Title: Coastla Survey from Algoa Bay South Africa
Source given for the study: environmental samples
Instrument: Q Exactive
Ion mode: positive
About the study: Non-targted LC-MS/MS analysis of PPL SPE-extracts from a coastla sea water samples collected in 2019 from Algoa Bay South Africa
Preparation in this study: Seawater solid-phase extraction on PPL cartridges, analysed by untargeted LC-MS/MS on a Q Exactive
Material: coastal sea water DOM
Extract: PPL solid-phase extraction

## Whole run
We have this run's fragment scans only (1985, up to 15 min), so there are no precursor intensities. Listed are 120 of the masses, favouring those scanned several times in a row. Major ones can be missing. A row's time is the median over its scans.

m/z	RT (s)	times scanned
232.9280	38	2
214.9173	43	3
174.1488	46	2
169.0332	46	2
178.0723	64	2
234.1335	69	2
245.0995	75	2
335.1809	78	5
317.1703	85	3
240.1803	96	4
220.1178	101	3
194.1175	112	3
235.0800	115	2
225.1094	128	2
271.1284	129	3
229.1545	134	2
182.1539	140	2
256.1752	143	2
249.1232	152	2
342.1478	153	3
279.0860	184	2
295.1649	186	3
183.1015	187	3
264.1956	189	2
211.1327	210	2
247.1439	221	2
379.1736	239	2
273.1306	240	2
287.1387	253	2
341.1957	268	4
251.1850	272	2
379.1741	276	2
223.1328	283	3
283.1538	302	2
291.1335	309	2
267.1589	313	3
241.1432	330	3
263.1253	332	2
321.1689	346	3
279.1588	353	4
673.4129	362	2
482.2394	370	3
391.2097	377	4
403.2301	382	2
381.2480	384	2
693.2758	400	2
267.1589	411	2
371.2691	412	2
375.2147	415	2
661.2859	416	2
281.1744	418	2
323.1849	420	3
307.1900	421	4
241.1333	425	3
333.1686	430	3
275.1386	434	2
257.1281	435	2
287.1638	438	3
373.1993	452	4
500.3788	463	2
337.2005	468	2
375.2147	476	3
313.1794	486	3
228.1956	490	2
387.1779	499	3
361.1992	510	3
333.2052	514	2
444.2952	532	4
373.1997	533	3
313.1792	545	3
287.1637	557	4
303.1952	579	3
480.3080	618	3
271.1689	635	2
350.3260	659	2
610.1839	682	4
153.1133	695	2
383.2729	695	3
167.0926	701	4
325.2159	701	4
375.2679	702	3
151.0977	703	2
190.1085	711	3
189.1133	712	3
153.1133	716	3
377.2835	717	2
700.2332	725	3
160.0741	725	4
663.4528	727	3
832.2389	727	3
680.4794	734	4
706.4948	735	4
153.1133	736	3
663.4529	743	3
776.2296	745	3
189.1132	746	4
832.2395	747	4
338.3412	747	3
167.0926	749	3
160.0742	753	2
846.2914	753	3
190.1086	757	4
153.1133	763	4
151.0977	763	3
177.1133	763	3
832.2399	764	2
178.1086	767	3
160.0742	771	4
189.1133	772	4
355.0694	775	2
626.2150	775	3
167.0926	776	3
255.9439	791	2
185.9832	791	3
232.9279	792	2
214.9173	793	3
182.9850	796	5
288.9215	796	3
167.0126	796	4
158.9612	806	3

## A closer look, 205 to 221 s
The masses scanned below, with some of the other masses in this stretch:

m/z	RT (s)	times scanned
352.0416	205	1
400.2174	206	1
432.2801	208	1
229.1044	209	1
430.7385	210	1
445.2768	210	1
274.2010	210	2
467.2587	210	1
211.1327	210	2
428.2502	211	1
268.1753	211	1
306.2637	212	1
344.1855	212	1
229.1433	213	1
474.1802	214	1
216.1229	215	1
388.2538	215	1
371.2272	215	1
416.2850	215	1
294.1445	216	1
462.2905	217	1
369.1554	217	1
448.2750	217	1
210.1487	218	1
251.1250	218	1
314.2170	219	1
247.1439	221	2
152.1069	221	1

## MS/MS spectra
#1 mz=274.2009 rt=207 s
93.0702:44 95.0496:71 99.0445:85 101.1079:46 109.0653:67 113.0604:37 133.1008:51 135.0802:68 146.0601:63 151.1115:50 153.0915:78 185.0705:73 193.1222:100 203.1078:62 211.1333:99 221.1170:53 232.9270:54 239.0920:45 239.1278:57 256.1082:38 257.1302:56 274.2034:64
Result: Ion formula probably C14H28NO4+.

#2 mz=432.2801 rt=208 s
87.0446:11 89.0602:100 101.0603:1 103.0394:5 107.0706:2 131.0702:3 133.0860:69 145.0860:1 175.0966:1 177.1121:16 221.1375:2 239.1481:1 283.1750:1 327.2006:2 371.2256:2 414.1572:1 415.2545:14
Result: Likely Nonaethylene glycol, OCCOCCOCCOCCOCCOCCOCCOCCOCCO (C18H38O10, [M+NH4]+). (p = 0.88). Likely class: Organooxygen compounds.
Annotated peaks:
415.2545 = C18H39O10+ (NH3 lost)
177.1121 = C8H17O4+ (piece *CCOCCOCCOCCO)
133.0860 = C6H13O3+ (piece *CCOCCOCCO)
103.0394 = C4H7O3+
89.0602 = C4H9O2+ (piece *CCOCCO)
87.0446 = C4H7O2+
Possible structures for C18H38O10 [M+NH4]+ (probability):
Nonaethylene glycol, OCCOCCOCCOCCOCCOCCOCCOCCOCCO (88%)
not listed (12%)

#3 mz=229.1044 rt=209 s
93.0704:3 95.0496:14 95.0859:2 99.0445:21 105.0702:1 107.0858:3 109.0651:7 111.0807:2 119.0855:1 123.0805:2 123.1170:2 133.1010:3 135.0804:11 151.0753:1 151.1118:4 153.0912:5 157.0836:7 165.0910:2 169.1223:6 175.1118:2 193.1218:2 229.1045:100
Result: Ion formula probably C9H18NaO5+. This ion alone may not settle the call. (p = 0.88).
Annotated peaks:
229.1045 = C9H18NaO5+ (precursor)
157.0836 = C6H14NaO3+ (C3H4O2 lost)
153.0912 = C9H13O2+
151.0753 = C9H11O2+
135.0804 = C9H11O+
123.0805 = C8H11O+
119.0855 = C9H11+
111.0807 = C7H11O+
109.0651 = C7H9O+
107.0858 = C8H11+
105.0702 = C8H9+
99.0445 = C5H7O2+
95.0859 = C7H11+
95.0496 = C6H7O+
93.0704 = C7H9+

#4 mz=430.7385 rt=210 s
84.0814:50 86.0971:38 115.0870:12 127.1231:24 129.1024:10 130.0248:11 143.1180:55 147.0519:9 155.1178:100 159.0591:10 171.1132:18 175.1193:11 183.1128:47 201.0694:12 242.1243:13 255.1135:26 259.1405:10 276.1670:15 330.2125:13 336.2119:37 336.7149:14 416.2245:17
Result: Fragments with one fitting formula: 171.1132 C8H15N2O2+, 155.1178 C8H15N2O+, 143.1180 C7H15N2O+, 129.1024 C6H13N2O+, 127.1231 C7H15N2+, 115.0870 C5H11N2O+, 86.0971 C5H12N+, 84.0814 C5H10N+.

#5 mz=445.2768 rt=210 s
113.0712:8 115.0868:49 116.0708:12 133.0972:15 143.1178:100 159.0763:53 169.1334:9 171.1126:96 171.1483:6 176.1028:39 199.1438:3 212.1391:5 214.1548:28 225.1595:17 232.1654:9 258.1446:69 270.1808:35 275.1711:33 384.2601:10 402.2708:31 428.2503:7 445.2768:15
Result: C19H37N6O6+; most likely C19H36N6O6 as [M+H]+. No structure assigned. (p = 1.00).
Annotated peaks:
445.2768 = C19H37N6O6+ (precursor)
428.2503 = C19H34N5O6+ (NH3 lost)
402.2708 = C18H36N5O5+ (HNCO lost)
384.2601 = C18H34N5O4+ (CH3NO2 lost)
275.1711 = C11H23N4O4+ (C8H14N2O2 lost)
270.1808 = C13H24N3O3+ (C6H13N3O3 lost)
258.1446 = C11H20N3O4+ (C8H17N3O2 lost)
232.1654 = C10H22N3O3+
225.1595 = C12H21N2O2+
214.1548 = C10H20N3O2+
212.1391 = C10H18N3O2+
176.1028 = C6H14N3O3+
171.1126 = C8H15N2O2+
169.1334 = C9H17N2O+
159.0763 = C6H11N2O3+
143.1178 = C7H15N2O+
133.0972 = C5H13N2O2+
116.0708 = C5H10NO2+
115.0868 = C5H11N2O+
113.0712 = C5H9N2O+

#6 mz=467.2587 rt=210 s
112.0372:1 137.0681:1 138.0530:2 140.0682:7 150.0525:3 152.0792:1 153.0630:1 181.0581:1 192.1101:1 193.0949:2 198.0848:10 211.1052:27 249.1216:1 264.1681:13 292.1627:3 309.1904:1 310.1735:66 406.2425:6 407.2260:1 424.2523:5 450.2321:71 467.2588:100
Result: Comes out with scan 5, and the two masses fit one molecule, C19H36N6O6, as [M+H]+ there and [M+Na]+ here. The ion is then C19H36N6NaO6+.
Annotated peaks:
467.2588 = C19H36N6NaO6+ (precursor)
450.2321 = C19H33N5NaO6+ (NH3 lost)
424.2523 = C18H35N5NaO5+ (HNCO lost)
406.2425 = C18H33N5NaO4+ (CH3NO2 lost)
211.1052 = C8H16N2NaO3+
198.0848 = C6H13N3NaO3+
150.0525 = C6H9NNaO2+
140.0682 = C5H11NNaO2+

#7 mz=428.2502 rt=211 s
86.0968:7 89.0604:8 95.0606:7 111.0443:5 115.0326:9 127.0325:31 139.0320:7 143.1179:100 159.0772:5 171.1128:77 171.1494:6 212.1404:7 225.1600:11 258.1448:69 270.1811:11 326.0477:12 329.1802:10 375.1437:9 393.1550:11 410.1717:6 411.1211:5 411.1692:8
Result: Comes out with scan 5, and the two masses fit one molecule, C19H36N6O6, as [M+H]+ there and [M+H-NH3]+ here. The ion is then C19H34N5O6+.
Annotated peaks:
270.1811 = C13H24N3O3+ (C6H10N2O3 lost)
258.1448 = C11H20N3O4+ (C8H14N2O2 lost)
225.1600 = C12H21N2O2+
212.1404 = C10H18N3O2+
171.1494 = C9H19N2O+
171.1128 = C8H15N2O2+
159.0772 = C6H11N2O3+
143.1179 = C7H15N2O+
111.0443 = C6H7O2+
95.0606 = C5H7N2+
89.0604 = C4H9O2+
86.0968 = C5H12N+

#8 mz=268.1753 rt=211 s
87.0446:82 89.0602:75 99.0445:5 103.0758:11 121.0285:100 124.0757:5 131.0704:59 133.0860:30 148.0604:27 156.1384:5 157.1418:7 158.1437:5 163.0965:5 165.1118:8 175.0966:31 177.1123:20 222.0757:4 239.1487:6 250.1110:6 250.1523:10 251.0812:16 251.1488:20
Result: C11H26NO6+; most likely C11H22O6 as [M+NH4]+. No structure assigned. (p = 0.89).
Annotated peaks:
251.1488 = C11H23O6+ (NH3 lost)
239.1487 = C10H23O6+ (CH3N lost)
177.1123 = C8H17O4+ (C3H9NO2 lost)
175.0966 = C8H15O4+
165.1118 = C7H17O4+ (C4H9NO2 lost)
163.0965 = C7H15O4+ (C4H11NO2 lost)
156.1384 = C9H18NO+
133.0860 = C6H13O3+ (C5H13NO3 lost)
131.0704 = C6H11O3+
121.0285 = C7H5O2+
103.0758 = C5H11O2+ (C6H15NO4 lost)
99.0445 = C5H7O2+
89.0602 = C4H9O2+ (C7H17NO4 lost)
87.0446 = C4H7O2+
Possible structures for C11H22O6 [M+NH4]+ (probability):
COCCOCCOCCOCCOCC=O (21%)
methyl 3-[2-[2-(2-methoxyethoxy)ethoxy]ethoxy]propanoate, COCCOCCOCCOCCC(=O)OC (14%)
not listed (65%)

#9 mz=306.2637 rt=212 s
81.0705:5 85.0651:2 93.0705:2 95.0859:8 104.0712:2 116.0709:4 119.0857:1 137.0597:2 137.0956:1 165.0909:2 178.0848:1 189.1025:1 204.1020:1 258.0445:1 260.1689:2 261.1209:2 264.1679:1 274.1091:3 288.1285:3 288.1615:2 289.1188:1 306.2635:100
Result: Ion formula probably C16H36NO4+.

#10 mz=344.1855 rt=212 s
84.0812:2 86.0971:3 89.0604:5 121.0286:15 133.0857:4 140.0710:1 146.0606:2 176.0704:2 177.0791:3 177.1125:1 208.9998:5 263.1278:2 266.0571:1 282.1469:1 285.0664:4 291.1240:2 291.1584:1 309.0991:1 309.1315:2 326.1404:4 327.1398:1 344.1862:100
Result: Composition C20H26NO4+; not identified further. (p = 0.98).
Annotated peaks:
344.1862 = C20H26NO4+ (precursor)
263.1278 = C15H19O4+ (C5H7N lost)
177.0791 = C10H11NO2+•
176.0704 = C10H10NO2+ (C10H16O2 lost)
146.0606 = C9H8NO+ (C11H18O3 lost)
140.0710 = C7H10NO2+
121.0286 = C7H5O2+
86.0971 = C5H12N+
84.0812 = C5H10N+

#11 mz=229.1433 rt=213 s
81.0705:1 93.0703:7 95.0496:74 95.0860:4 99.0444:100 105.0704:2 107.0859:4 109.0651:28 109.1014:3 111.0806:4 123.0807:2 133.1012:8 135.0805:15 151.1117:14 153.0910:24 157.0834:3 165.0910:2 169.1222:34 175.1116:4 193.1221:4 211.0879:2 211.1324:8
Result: C12H21O4+; most likely C12H20O4 as [M+H]+. No structure assigned. (p = 0.96).
Annotated peaks:
211.1324 = C12H19O3+ (H2O lost)
169.1222 = C10H17O2+ (C2H4O2 lost)
153.0910 = C9H13O2+ (C3H8O2 lost)
151.1117 = C10H15O+ (C2H6O3 lost)
135.0805 = C9H11O+
133.1012 = C10H13+
109.0651 = C7H9O+ (C5H12O3 lost)
99.0444 = C5H7O2+ (C7H14O2 lost)
95.0860 = C7H11+ (C5H10O4 lost)
95.0496 = C6H7O+ (C6H14O3 lost)
93.0703 = C7H9+ (C5H12O4 lost)

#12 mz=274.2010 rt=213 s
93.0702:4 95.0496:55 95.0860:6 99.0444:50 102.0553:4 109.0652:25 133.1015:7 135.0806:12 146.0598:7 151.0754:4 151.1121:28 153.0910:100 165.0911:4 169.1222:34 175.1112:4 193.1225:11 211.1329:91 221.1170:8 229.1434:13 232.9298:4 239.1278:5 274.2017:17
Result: Ion formula probably C14H28NO4+. A better scan would help confirm this. (p = 0.74).
Annotated peaks:
274.2017 = C14H28NO4+ (precursor)
229.1434 = C12H21O4+ (C2H7N lost)
211.1329 = C12H19O3+
193.1225 = C12H17O2+
175.1112 = C12H15O+
169.1222 = C10H17O2+ (C4H11NO2 lost)
135.0806 = C9H11O+
133.1015 = C10H13+
109.0652 = C7H9O+
99.0444 = C5H7O2+ (C9H21NO2 lost)
95.0860 = C7H11+ (C7H17NO4 lost)
95.0496 = C6H7O+

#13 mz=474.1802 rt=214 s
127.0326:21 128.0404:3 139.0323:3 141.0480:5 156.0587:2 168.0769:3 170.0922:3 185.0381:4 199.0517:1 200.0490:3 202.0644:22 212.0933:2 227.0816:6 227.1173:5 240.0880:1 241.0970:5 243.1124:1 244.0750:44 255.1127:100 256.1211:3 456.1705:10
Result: Unassigned.

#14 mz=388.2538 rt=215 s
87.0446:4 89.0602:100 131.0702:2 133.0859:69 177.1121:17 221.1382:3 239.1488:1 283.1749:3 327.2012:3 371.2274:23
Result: Best structure, with high confidence: Octaethylene glycol, OCCOCCOCCOCCOCCOCCOCCOCCO (C16H34O9, [M+NH4]+). (p = 0.91). Likely class: Organooxygen compounds.
Annotated peaks:
371.2274 = C16H35O9+ (NH3 lost)
177.1121 = C8H17O4+ (piece *CCOCCOCCOCCO)
133.0859 = C6H13O3+ (piece *CCOCCOCCO)
89.0602 = C4H9O2+ (piece *CCOCCO)
Possible structures for C16H34O9 [M+NH4]+ (probability):
Octaethylene glycol, OCCOCCOCCOCCOCCOCCOCCOCCO (91%)
not listed (9%)

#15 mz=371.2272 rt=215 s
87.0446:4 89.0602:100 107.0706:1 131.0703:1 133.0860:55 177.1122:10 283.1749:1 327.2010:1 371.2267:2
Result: Elutes with scan 14, and the two masses fit one molecule, C16H34O9, as [M+NH4]+ there and [M+H]+ here. The ion is then C16H35O9+.
Annotated peaks:
371.2267 = C16H35O9+ (precursor)
177.1122 = C8H17O4+ (C8H18O5 lost)
133.0860 = C6H13O3+
89.0602 = C4H9O2+
87.0446 = C4H7O2+

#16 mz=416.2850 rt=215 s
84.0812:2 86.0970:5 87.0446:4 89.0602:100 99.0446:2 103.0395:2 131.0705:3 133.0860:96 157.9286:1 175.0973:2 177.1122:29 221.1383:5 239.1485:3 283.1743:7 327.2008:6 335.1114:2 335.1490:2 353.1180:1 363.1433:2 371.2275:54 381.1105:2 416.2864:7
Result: C18H42NO9+; most likely C18H38O9 as [M+NH4]+. No structure assigned. (p = 0.83).
Annotated peaks:
416.2864 = C18H42NO9+ (precursor)
371.2275 = C16H35O9+ (C2H7N lost)
327.2008 = C14H31O8+ (C4H11NO lost)
221.1383 = C10H21O5+
177.1122 = C8H17O4+
133.0860 = C6H13O3+
89.0602 = C4H9O2+
87.0446 = C4H7O2+
Possible structures for C18H38O9 [M+NH4]+ (probability):
3,6,9,12,15,18,21,24-octaoxahexacosan-1-ol, CCOCCOCCOCCOCCOCCOCCOCCOCCO (41%)
not listed (59%)

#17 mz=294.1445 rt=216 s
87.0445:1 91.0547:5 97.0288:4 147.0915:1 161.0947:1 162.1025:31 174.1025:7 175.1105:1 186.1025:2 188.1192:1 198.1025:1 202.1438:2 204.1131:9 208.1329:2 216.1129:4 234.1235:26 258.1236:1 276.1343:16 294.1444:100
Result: C14H20N3O4+; most likely C14H19N3O4 as [M+H]+. No structure assigned. (p = 0.91). Likely class: Benzimidazoles.
Annotated peaks:
294.1444 = C14H20N3O4+ (precursor)
276.1343 = C14H18N3O3+ (H2O lost)
234.1235 = C12H16N3O2+ (C2H4O2 lost)
216.1129 = C12H14N3O+ (C2H6O3 lost)
208.1329 = C12H18NO2+ (C2H2N2O2 lost)
204.1131 = C11H14N3O+ (C3H6O3 lost)
186.1025 = C11H12N3+ (C3H8O4 lost)
174.1025 = C10H12N3+ (C4H8O4 lost)
162.1025 = C9H12N3+ (C5H8O4 lost)
97.0288 = C5H5O2+ (C9H15N3O2 lost)
91.0547 = C7H7+

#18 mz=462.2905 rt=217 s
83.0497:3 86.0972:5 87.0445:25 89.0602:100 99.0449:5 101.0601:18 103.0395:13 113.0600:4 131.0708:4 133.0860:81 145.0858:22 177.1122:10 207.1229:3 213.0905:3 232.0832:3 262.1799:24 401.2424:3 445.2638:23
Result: Composition C19H44NO11+; not identified further. (p = 0.99). Likely class: Glycerolipids.
Annotated peaks:
445.2638 = C19H41O11+ (NH3 lost)
177.1122 = C8H17O4+
145.0858 = C7H13O3+
133.0860 = C6H13O3+
131.0708 = C6H11O3+
103.0395 = C4H7O3+
101.0601 = C5H9O2+
99.0449 = C5H7O2+
89.0602 = C4H9O2+
87.0445 = C4H7O2+

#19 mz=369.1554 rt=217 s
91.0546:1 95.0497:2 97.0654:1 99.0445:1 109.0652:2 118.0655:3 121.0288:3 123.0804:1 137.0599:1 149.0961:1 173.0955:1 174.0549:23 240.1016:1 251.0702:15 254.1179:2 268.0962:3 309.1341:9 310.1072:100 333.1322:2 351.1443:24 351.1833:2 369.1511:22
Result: C19H21N4O4+; most likely C19H20N4O4 as [M+H]+. No structure assigned. (p = 0.80).
Annotated peaks:
310.1072 = C18H16NO4+ (CH5N3 lost)
309.1341 = C17H17N4O2+ (C2H4O2 lost)
251.0702 = C16H11O3+ (C3H10N4O lost)
174.0549 = C10H8NO2+ (C9H13N3O2 lost)

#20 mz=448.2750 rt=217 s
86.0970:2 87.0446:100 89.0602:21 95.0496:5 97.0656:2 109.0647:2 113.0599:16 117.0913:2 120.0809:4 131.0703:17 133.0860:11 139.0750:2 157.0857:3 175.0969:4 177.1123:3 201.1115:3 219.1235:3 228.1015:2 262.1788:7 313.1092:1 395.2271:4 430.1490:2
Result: Ion formula probably C18H42NO11+. (p = 0.66).
Annotated peaks:
395.2271 = C18H35O9+ (2 H2O + NH3 lost)
175.0969 = C8H15O4+
133.0860 = C6H13O3+
131.0703 = C6H11O3+
113.0599 = C6H9O2+
95.0496 = C6H7O+
89.0602 = C4H9O2+
87.0446 = C4H7O2+

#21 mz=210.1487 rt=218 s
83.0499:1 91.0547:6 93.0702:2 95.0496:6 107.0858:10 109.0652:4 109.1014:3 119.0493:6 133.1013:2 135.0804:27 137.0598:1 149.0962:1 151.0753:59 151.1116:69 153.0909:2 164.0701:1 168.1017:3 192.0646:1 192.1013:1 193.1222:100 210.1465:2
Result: Composition C12H20NO2+; not identified further. (p = 0.99).
Annotated peaks:
193.1222 = C12H17O2+ (NH3 lost)
151.1116 = C10H15O+ (C2H5NO lost)
151.0753 = C9H11O2+ (C3H9N lost)
135.0804 = C9H11O+ (C3H9NO lost)
107.0858 = C8H11+ (C4H9NO2 lost)
95.0496 = C6H7O+ (C6H13NO lost)
91.0547 = C7H7+ (C5H13NO2 lost)

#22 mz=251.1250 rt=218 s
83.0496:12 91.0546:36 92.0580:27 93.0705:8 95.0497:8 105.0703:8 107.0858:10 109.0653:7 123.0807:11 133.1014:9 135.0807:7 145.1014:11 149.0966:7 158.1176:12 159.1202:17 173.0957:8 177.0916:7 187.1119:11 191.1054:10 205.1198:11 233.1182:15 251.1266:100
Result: Ion formula probably C12H20NaO4+. (p = 0.62).
Annotated peaks:
251.1266 = C12H20NaO4+ (precursor)
205.1198 = C11H18NaO2+ (CH2O2 lost)
191.1054 = C10H16NaO2+ (C2H4O2 lost)
177.0916 = C11H13O2+
173.0957 = C12H13O+
149.0966 = C10H13O+
145.1014 = C11H13+
135.0807 = C9H11O+
133.1014 = C10H13+
123.0807 = C8H11O+ (C4H9NaO3 lost)
109.0653 = C7H9O+ (C5H11NaO3 lost)
107.0858 = C8H11+ (C4H9NaO4 lost)
105.0703 = C8H9+
95.0497 = C6H7O+ (C6H13NaO3 lost)
93.0705 = C7H9+ (C5H11NaO4 lost)
91.0546 = C7H7+
83.0496 = C5H7O+ (C7H13NaO3 lost)

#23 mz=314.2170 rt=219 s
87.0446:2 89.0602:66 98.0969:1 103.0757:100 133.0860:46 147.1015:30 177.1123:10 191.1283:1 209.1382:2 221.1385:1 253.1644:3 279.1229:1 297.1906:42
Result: Likely hexaethylene glycol monomethyl ether, COCCOCCOCCOCCOCCOCCO (C13H28O7, [M+NH4]+). (p = 0.80). Likely class: Organooxygen compounds.
Annotated peaks:
297.1906 = C13H29O7+ (NH3 lost)
147.1015 = C7H15O3+ (piece *CCOCCOCCOC)
133.0860 = C6H13O3+
103.0757 = C5H11O2+ (piece *CCOCCOC)
89.0602 = C4H9O2+
Possible structures for C13H28O7 [M+NH4]+ (probability):
hexaethylene glycol monomethyl ether, COCCOCCOCCOCCOCCOCCO (80%)
not listed (20%)

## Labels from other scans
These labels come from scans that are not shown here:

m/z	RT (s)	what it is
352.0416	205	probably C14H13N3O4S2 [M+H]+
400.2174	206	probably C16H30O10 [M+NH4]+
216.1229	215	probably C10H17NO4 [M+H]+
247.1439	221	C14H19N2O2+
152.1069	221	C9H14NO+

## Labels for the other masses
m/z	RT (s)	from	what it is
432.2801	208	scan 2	likely Nonaethylene glycol, C18H38O10 [M+NH4]+, usually a lab contaminant
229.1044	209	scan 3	tentatively C9H18NaO5+
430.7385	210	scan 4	no label
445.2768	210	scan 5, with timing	probably [M+NH4]+ of the molecule that gives 428.2502 (C19H33N5O6)
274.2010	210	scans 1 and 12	tentatively C14H28NO4+
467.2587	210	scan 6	probably C19H36N6O6 [M+Na]+
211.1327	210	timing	probably [M+H-H2O]+ of the molecule that gives 229.1433 (C12H20O4)
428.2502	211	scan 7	probably C19H33N5O6 [M+H]+
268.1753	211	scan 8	probably C11H22O6 [M+NH4]+
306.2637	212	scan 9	tentatively C16H36NO4+
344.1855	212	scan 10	C20H26NO4+
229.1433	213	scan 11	probably C12H20O4 [M+H]+
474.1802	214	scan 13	no label
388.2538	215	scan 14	Octaethylene glycol, C16H34O9 [M+NH4]+, usually a lab contaminant
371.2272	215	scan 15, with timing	probably [M+H]+ of the molecule that gives 388.2538 (Octaethylene glycol), usually a lab contaminant
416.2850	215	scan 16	probably C18H38O9 [M+NH4]+, in a PEG-type series, so probably a contaminant
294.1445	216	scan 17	probably C14H19N3O4 [M+H]+
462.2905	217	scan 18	C19H44NO11+, in a PEG-type series, so probably a contaminant
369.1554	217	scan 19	probably C19H20N4O4 [M+H]+
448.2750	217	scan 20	tentatively C18H42NO11+
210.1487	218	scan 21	C12H20NO2+
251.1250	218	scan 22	tentatively C12H20NaO4+
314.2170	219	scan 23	likely hexaethylene glycol monomethyl ether, C13H28O7 [M+NH4]+, usually a lab contaminant

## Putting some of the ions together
- At 211 s, 2 masses probably come from one molecule, C19H33N5O6: 428.2502 [M+H]+ and 445.2768 [M+NH4]+.
- At 213 s, 2 masses probably come from one molecule, C12H20O4: 229.1433 [M+H]+ and 211.1327 [M+H-H2O]+.
- At 215 s, 2 masses probably come from one molecule, Octaethylene glycol (C16H34O9), usually a lab contaminant: 388.2538 [M+NH4]+ and 371.2272 [M+H]+.